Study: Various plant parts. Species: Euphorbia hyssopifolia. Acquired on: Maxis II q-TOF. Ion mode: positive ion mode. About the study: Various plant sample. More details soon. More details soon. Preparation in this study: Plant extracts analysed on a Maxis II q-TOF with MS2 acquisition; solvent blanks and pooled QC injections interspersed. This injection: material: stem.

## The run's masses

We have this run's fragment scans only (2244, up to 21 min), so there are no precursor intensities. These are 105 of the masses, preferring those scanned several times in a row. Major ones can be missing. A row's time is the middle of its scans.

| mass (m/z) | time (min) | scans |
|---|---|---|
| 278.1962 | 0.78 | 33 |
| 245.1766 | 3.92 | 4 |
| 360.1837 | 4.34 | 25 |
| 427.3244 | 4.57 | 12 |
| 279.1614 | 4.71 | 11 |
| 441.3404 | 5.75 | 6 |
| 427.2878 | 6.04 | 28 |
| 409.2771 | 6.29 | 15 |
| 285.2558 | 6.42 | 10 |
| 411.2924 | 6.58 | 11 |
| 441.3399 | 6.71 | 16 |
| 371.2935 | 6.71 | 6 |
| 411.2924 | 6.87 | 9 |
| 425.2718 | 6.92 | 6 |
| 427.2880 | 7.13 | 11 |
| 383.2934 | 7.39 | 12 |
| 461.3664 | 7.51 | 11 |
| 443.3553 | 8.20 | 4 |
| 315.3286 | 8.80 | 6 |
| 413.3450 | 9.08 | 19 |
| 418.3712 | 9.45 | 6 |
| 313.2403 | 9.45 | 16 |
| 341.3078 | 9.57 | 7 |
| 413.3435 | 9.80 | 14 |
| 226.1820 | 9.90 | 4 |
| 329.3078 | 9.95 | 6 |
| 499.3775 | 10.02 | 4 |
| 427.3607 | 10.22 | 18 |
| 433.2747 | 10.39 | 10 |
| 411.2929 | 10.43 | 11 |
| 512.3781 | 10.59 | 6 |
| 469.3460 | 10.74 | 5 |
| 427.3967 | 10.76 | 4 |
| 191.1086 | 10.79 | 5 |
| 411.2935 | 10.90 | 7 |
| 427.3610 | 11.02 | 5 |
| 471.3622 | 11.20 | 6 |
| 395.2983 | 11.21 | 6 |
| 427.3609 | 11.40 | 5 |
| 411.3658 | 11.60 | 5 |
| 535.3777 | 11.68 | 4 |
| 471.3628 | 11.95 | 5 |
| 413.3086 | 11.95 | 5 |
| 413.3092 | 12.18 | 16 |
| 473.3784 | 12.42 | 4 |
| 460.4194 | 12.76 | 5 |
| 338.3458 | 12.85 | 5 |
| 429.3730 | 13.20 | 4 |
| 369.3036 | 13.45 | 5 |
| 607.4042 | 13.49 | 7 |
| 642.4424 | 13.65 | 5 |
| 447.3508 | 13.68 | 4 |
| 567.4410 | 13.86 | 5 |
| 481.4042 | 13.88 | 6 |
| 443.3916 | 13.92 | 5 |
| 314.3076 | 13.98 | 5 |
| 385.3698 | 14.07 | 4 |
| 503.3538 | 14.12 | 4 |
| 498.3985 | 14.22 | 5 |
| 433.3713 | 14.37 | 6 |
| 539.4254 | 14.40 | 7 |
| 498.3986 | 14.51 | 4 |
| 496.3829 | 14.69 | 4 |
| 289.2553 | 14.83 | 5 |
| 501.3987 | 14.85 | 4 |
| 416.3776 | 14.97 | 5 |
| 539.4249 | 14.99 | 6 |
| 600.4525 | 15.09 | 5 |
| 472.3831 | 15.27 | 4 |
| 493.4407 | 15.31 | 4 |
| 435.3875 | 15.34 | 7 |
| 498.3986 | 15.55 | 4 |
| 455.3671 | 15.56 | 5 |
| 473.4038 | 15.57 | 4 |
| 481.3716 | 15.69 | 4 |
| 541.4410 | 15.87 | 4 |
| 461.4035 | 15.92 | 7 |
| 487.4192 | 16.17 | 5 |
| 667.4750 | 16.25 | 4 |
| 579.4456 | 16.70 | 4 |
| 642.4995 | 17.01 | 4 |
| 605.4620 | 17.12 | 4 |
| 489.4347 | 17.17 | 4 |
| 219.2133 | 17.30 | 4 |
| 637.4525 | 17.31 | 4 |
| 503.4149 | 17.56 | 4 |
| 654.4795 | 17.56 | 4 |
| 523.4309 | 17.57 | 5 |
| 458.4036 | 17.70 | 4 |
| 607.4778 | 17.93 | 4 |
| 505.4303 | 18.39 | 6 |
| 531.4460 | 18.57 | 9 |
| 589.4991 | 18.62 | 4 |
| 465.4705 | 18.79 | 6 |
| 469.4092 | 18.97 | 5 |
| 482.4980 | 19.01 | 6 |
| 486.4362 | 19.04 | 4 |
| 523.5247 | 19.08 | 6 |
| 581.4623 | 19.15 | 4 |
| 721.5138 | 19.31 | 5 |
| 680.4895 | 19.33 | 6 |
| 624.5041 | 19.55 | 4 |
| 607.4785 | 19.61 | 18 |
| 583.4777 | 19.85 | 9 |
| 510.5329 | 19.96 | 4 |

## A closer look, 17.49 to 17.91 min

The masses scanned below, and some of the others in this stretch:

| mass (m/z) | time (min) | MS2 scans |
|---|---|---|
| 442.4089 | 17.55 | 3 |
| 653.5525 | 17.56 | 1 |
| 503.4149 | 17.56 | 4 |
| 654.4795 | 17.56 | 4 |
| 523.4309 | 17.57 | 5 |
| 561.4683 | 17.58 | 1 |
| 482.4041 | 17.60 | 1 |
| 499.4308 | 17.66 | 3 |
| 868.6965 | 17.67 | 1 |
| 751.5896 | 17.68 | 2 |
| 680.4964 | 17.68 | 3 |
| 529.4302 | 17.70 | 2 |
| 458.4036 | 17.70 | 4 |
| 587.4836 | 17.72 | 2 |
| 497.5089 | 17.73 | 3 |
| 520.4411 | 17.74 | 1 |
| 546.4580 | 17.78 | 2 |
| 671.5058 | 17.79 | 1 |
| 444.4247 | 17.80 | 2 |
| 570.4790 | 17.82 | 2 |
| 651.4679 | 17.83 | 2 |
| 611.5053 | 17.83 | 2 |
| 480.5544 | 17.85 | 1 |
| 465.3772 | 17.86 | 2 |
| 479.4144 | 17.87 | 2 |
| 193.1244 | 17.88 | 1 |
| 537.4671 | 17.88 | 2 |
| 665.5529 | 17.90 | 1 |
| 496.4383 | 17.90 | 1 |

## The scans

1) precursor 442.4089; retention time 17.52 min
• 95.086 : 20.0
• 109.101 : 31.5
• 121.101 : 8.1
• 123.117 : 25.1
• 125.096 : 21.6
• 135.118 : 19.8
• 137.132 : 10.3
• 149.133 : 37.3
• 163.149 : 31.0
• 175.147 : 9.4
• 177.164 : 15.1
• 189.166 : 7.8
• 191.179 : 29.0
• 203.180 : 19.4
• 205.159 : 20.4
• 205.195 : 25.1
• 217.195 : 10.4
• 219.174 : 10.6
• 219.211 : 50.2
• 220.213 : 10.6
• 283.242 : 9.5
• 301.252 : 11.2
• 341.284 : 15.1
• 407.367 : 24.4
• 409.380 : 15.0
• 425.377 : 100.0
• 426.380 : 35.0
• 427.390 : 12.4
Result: Ion C30H52NO+, likely [M+NH4]+ of C30H48O; structure open.
Peak assignments:
95.086 C7H11+
109.101 C8H13+
123.117 C9H15+
125.096 C8H13O+
137.132 C10H17+
163.149 C12H19+
177.164 C13H21+
191.179 C14H23+
203.180 C15H23+
205.159 C14H21O+
205.195 C15H25+
217.195 C16H25+
219.174 C15H23O+
219.211 C16H27+
283.242 C21H31+
301.252 C21H33O+
341.284 C24H37O+
407.367 C30H47+ (loss of H2O + NH3)
425.377 C30H49O+ (loss of NH3)

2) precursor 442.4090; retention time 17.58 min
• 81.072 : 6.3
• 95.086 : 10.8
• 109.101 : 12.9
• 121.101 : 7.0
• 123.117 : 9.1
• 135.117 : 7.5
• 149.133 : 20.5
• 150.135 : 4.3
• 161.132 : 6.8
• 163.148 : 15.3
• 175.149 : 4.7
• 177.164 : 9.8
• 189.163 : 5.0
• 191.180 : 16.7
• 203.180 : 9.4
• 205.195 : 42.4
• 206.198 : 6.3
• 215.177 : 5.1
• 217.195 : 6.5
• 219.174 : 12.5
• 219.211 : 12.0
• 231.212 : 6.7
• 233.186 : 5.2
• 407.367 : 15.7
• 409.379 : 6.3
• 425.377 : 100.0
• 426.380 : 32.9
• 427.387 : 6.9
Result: Ion C30H52NO+, likely [M+NH4]+ of C30H48O; structure open.
Peak assignments:
95.086 C7H11+
109.101 C8H13+
123.117 C9H15+
135.117 C10H15+
161.132 C12H17+
163.148 C12H19+
175.149 C13H19+
177.164 C13H21+
191.180 C14H23+
203.180 C15H23+
205.195 C15H25+
217.195 C16H25+
219.174 C15H23O+
219.211 C16H27+
231.212 C17H27+
407.367 C30H47+ (loss of H2O + NH3)
425.377 C30H49O+ (loss of NH3)

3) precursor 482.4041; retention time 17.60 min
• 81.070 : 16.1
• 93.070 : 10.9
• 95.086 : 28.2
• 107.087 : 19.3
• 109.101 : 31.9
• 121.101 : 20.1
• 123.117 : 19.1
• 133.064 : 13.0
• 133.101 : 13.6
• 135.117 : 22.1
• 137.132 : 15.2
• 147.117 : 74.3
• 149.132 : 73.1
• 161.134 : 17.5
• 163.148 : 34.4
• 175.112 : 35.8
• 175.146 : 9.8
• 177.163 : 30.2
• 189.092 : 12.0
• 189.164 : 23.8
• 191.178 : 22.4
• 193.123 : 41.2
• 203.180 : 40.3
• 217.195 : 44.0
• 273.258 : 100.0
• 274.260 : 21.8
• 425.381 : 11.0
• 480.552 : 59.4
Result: Ion C32H52NO2+, likely [M+NH4]+ of C32H48O2; structure open.
Peak assignments:
81.070 C6H9+
93.070 C7H9+
95.086 C7H11+
109.101 C8H13+
123.117 C9H15+
133.064 C9H9O+
133.101 C10H13+
135.117 C10H15+
137.132 C10H17+
161.134 C12H17+
163.148 C12H19+
175.112 C12H15O+
189.092 C12H13O2+
189.164 C14H21+
193.123 C12H17O2+
203.180 C15H23+
217.195 C16H25+
273.258 C20H33+

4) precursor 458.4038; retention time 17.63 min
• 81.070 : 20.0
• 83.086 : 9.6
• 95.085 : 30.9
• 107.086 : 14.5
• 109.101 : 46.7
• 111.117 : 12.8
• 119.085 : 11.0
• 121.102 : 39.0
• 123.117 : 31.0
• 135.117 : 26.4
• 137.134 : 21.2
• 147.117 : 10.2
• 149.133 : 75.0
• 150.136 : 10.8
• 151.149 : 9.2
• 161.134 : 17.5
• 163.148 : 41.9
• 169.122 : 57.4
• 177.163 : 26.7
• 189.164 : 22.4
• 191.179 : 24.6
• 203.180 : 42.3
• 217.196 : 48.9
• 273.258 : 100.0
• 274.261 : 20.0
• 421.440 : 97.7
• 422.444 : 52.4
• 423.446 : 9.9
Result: Ion C30H52NO2+, likely [M+NH4]+ of C30H48O2; structure open. Class: Prenol lipids.
Peak assignments:
81.070 C6H9+
83.086 C6H11+
95.085 C7H11+
107.086 C8H11+
109.101 C8H13+
111.117 C8H15+
119.085 C9H11+
123.117 C9H15+
135.117 C10H15+
137.134 C10H17+
151.149 C11H19+
161.134 C12H17+
163.148 C12H19+
169.122 C10H17O2+
177.163 C13H21+
189.164 C14H21+
191.179 C14H23+
203.180 C15H23+
217.196 C16H25+
273.258 C20H33+

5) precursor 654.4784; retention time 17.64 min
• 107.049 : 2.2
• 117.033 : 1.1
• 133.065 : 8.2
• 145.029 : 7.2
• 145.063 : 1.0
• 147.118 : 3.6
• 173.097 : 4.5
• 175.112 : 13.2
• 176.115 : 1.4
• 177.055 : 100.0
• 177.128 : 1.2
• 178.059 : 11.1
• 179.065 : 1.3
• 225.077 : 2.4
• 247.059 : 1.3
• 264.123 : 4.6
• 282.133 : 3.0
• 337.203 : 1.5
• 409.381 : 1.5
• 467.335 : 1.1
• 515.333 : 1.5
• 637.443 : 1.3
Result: Ion C40H64NO6+, likely [M+NH4]+ of C40H60O6; structure open.
Peak assignments:
133.065 C9H9O+
145.029 C9H5O2+
173.097 C12H13O+
175.112 C12H15O+
177.055 C10H9O3+
264.123 C14H18NO4+

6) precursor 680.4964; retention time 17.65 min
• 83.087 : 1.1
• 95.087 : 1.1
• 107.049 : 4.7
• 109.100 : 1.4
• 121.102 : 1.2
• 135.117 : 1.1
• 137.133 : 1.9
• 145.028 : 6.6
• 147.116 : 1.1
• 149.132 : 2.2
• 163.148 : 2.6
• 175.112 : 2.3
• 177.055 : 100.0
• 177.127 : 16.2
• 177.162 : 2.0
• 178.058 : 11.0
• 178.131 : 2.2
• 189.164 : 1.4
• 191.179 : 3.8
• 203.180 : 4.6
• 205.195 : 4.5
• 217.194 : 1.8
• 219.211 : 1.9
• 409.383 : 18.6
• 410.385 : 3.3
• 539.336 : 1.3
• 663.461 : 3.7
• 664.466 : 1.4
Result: Ion C42H66NO6+, likely [M+NH4]+ of C42H62O6; structure open.
Peak assignments:
107.049 C7H7O+
145.028 C9H5O2+
177.055 C10H9O3+
177.127 C12H17O+
203.180 C15H23+
205.195 C15H25+
409.383 C30H49+

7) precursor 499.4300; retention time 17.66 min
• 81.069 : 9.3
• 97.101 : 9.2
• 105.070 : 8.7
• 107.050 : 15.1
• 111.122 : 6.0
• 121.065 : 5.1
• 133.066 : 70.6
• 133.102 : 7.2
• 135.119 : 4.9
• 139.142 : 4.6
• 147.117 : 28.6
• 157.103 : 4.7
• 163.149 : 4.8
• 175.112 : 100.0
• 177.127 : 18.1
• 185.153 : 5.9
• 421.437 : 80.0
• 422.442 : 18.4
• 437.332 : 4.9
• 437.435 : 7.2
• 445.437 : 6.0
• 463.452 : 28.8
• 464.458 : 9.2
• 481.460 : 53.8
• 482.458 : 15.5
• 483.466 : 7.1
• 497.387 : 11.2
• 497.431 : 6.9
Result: Fragments with one fitting formula: 121.065 C8H9O+, 105.070 C8H9+, 97.101 C7H13+, 81.069 C6H9+. No confident formula. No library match.

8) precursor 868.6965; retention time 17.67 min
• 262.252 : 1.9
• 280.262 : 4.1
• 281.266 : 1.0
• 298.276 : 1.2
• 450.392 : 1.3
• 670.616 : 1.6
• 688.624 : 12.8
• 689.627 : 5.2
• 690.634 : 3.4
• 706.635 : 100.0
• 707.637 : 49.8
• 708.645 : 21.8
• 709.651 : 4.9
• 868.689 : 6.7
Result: Precursor loses C6H10O5 to 706.635, C6H12O6 to 688.624. No confident formula. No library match.

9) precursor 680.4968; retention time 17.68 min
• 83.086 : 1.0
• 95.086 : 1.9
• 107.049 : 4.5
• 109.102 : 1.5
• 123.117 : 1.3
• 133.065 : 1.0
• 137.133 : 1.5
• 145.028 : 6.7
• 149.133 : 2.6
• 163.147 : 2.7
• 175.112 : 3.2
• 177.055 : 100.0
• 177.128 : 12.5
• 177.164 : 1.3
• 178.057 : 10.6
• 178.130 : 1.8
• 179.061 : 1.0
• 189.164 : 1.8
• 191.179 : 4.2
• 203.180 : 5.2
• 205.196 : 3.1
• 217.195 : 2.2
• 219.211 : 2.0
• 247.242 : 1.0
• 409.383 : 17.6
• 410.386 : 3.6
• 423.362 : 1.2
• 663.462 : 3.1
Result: Ion C42H66NO6+, likely [M+NH4]+ of C42H62O6; structure open.
Peak assignments:
107.049 C7H7O+
145.028 C9H5O2+
177.055 C10H9O3+
177.128 C12H17O+
191.179 C14H23+
203.180 C15H23+
409.383 C30H49+

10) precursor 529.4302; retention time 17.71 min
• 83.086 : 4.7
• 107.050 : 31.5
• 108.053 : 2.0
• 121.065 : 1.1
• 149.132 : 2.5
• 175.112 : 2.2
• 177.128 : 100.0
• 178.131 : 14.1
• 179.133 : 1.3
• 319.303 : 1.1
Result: Best ion formula, uncertain: C34H57O4+. Another ion of the same compound would help confirm this.
Peak assignments:
83.086 C6H11+
107.050 C7H7O+
177.128 C12H17O+

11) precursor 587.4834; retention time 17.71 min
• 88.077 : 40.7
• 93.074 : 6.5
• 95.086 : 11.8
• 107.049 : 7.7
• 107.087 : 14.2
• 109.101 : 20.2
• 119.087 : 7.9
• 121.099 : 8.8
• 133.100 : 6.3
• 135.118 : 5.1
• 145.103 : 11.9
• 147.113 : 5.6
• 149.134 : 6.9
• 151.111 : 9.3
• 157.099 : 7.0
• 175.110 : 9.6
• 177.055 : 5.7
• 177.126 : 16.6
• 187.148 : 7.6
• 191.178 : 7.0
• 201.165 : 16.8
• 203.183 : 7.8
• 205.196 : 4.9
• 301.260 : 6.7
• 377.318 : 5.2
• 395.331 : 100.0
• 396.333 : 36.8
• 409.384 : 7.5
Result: Fragments with one fitting formula: 109.101 C8H13+. No confident formula. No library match.

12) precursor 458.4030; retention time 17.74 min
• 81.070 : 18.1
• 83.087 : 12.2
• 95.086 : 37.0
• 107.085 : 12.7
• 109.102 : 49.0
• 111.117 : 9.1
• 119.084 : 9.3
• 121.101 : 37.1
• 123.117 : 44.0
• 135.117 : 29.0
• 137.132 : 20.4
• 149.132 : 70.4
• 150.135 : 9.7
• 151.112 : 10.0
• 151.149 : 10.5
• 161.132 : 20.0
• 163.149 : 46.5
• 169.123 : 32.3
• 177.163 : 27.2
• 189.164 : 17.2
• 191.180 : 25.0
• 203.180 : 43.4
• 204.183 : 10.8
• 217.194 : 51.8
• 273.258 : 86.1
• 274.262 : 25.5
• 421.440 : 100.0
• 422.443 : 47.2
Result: Ion C30H52NO2+, likely [M+NH4]+ of C30H48O2; structure open. Class: Prenol lipids.
Peak assignments:
81.070 C6H9+
95.086 C7H11+
107.085 C8H11+
109.102 C8H13+
111.117 C8H15+
123.117 C9H15+
135.117 C10H15+
137.132 C10H17+
151.112 C10H15O+
151.149 C11H19+
161.132 C12H17+
163.149 C12H19+
169.123 C10H17O2+
177.163 C13H21+
189.164 C14H21+
191.180 C14H23+
203.180 C15H23+
217.194 C16H25+
273.258 C20H33+

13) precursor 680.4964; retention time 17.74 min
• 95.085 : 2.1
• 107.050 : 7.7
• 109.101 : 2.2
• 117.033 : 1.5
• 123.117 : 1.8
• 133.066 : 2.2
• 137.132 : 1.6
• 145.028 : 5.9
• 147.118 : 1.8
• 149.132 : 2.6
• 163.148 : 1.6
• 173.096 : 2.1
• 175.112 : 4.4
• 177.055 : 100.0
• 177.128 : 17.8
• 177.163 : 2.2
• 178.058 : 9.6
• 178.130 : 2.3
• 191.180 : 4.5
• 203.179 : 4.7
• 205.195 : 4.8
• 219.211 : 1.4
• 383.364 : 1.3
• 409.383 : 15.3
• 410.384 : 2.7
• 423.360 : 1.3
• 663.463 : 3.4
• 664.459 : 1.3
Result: Ion C42H66NO6+, likely [M+NH4]+ of C42H62O6; structure open.
Peak assignments:
107.050 C7H7O+
145.028 C9H5O2+
175.112 C12H15O+
177.055 C10H9O3+
177.128 C12H17O+
191.180 C14H23+
203.179 C15H23+
205.195 C15H25+
409.383 C30H49+

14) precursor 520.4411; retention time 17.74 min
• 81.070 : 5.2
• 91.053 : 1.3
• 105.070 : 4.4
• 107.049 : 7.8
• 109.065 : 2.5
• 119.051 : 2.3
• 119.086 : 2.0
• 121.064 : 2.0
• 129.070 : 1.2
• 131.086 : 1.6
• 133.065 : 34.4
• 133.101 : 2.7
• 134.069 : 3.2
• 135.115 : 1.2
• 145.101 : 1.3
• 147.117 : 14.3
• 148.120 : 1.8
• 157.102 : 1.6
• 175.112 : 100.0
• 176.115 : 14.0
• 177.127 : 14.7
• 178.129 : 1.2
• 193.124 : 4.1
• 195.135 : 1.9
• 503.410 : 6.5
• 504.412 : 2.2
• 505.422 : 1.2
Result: Ion C32H58NO4+, likely [M+NH4]+ of C32H54O4; structure open.
Peak assignments:
81.070 C6H9+
105.070 C8H9+
107.049 C7H7O+
133.065 C9H9O+
175.112 C12H15O+
177.127 C12H17O+
503.410 C32H55O4+ (loss of NH3)

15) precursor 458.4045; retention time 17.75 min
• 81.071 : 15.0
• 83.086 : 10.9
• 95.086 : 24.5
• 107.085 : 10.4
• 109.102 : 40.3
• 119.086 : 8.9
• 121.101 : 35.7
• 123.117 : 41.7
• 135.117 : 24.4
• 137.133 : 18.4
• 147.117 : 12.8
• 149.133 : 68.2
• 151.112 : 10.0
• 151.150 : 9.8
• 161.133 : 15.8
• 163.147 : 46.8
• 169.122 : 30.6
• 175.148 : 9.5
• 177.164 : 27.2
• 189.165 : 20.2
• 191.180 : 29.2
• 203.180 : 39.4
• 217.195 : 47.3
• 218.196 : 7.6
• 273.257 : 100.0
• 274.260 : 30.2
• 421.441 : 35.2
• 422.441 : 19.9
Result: Ion C30H52NO2+, likely [M+NH4]+ of C30H48O2; structure open. Class: Prenol lipids.
Peak assignments:
81.071 C6H9+
83.086 C6H11+
95.086 C7H11+
107.085 C8H11+
109.102 C8H13+
119.086 C9H11+
123.117 C9H15+
135.117 C10H15+
137.133 C10H17+
151.112 C10H15O+
161.133 C12H17+
163.147 C12H19+
169.122 C10H17O2+
175.148 C13H19+
177.164 C13H21+
191.180 C14H23+
203.180 C15H23+
217.195 C16H25+
273.257 C20H33+

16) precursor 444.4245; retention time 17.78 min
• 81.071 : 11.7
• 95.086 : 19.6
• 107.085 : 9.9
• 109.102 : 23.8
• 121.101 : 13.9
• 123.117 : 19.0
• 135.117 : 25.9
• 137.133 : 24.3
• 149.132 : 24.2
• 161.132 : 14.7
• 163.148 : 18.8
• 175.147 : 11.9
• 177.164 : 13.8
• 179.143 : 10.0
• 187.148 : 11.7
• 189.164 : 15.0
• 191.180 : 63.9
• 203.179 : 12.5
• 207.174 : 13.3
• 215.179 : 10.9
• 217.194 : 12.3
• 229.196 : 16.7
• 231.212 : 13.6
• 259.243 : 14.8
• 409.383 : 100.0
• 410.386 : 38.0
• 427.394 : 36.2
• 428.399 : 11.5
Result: Ion C30H54NO+, likely [M+NH4]+ of C30H50O; structure open. Class: Prenol lipids.
Peak assignments:
95.086 C7H11+
107.085 C8H11+
109.102 C8H13+
123.117 C9H15+
135.117 C10H15+
137.133 C10H17+
161.132 C12H17+
163.148 C12H19+
177.164 C13H21+
179.143 C12H19O+
187.148 C14H19+
189.164 C14H21+
191.180 C14H23+
203.179 C15H23+
207.174 C14H23O+
215.179 C16H23+
229.196 C17H25+
231.212 C17H27+
259.243 C19H31+
409.383 C30H49+ (loss of H2O + NH3)
427.394 C30H51O+ (loss of NH3)

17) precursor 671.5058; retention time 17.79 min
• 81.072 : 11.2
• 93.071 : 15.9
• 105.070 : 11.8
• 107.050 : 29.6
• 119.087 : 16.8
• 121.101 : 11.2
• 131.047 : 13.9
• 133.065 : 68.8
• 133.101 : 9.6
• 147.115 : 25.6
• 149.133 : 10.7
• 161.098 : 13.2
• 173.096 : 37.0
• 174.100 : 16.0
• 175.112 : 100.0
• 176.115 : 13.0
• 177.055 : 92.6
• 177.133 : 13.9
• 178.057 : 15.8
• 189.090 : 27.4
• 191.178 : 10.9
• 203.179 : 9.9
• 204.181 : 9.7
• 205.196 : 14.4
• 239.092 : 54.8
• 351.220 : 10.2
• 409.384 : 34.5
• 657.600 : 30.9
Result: Fragments with one fitting formula: 133.101 C10H13+, 107.050 C7H7O+, 105.070 C8H9+. No confident formula. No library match.

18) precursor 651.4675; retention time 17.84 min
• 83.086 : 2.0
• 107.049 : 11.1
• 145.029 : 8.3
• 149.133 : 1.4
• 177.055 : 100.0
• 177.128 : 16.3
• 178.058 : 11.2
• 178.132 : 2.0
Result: Best ion formula, uncertain: C41H63O6+.
Peak assignments:
107.049 C7H7O+
145.029 C9H5O2+
177.055 C10H9O3+
177.128 C12H17O+

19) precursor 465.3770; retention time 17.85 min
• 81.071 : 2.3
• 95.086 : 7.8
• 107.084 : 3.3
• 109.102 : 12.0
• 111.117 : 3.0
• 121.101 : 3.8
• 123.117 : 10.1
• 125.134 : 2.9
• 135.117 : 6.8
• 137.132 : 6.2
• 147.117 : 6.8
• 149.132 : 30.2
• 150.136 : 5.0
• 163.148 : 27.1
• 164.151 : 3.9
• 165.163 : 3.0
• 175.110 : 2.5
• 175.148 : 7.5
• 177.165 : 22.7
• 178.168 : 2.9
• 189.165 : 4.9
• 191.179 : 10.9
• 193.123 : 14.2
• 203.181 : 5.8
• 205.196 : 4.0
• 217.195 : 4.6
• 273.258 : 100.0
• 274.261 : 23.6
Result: Formula candidates: C32H49O2+ 0.81. If C32H49O2+: assigned ions: 273.258 C20H33+, 217.195 C16H25+, 205.196 C15H25+, 203.181 C15H23+, 193.123 C12H17O2+, 191.179 C14H23+, 189.165 C14H21+, 177.165 C13H21+, 175.148 C13H19+, 163.148 C12H19+, 137.132 C10H17+, 135.117 C10H15+, 123.117 C9H15+, 109.102 C8H13+, 95.086 C7H11+. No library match.

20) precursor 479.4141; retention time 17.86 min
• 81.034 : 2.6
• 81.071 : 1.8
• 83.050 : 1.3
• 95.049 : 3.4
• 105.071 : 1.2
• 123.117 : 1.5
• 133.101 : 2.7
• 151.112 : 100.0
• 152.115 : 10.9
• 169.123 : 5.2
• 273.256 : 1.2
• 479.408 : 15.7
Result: Best ion formula, uncertain: C30H55O4+. Another ion of the same compound would help confirm this.
Peak assignments:
151.112 C10H15O+
169.123 C10H17O2+
479.408 C30H55O4+ (precursor)

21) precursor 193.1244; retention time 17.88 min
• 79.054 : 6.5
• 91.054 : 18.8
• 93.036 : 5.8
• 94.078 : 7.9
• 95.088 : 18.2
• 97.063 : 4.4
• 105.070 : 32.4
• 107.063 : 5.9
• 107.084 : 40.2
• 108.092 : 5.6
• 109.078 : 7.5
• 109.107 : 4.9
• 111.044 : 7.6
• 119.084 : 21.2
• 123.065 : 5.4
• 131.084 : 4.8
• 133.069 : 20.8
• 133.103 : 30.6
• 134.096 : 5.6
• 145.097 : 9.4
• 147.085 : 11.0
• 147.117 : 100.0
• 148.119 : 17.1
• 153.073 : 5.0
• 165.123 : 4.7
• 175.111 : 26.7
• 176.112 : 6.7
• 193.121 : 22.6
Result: Ion formula C12H17O2+; adduct and structure open.
Peak assignments:
79.054 C6H7+
91.054 C7H7+
105.070 C8H9+ (loss of C4H8O2)
111.044 C6H7O2+ (loss of C6H10)
175.111 C12H15O+ (loss of H2O)
193.121 C12H17O2+ (precursor)
Chance of each structure for C12H16O2 [M+H]+:
Senkyunolide A, CCCCC1OC(=O)C2=C1CCC=C2 (38%)
not listed (62%)

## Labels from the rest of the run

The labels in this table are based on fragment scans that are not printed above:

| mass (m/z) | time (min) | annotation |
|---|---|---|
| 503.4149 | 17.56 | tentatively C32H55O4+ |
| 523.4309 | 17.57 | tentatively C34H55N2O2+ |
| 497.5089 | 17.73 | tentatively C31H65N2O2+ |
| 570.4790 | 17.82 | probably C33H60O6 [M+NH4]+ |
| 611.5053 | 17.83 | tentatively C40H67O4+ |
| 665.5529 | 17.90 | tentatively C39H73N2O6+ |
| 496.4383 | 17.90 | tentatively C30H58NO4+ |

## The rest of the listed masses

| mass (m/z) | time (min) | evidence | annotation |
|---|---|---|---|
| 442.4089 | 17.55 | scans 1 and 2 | probably C30H48O [M+NH4]+ |
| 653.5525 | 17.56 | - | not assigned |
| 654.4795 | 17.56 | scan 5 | probably C40H60O6 [M+NH4]+ |
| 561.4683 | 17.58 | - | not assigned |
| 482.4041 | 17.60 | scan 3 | probably C32H48O2 [M+NH4]+ |
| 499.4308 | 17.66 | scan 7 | not assigned |
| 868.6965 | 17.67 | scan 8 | not assigned |
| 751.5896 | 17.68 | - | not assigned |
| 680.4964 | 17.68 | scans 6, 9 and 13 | probably C42H62O6 [M+NH4]+ |
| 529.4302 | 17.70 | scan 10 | tentatively C34H57O4+ |
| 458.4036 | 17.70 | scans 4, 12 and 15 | probably C30H48O2 [M+NH4]+ |
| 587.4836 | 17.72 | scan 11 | not assigned |
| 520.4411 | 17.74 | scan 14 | probably C32H54O4 [M+NH4]+ |
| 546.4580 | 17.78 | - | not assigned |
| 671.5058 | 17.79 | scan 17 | not assigned |
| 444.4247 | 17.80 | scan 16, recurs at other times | probably C30H50O [M+NH4]+ (perhaps background, or a peak's tail) |
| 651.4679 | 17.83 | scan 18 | tentatively C41H63O6+ |
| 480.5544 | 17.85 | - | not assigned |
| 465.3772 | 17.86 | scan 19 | not assigned |
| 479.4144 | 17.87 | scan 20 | tentatively C30H55O4+ |
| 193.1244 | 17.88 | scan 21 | C12H17O2+ |
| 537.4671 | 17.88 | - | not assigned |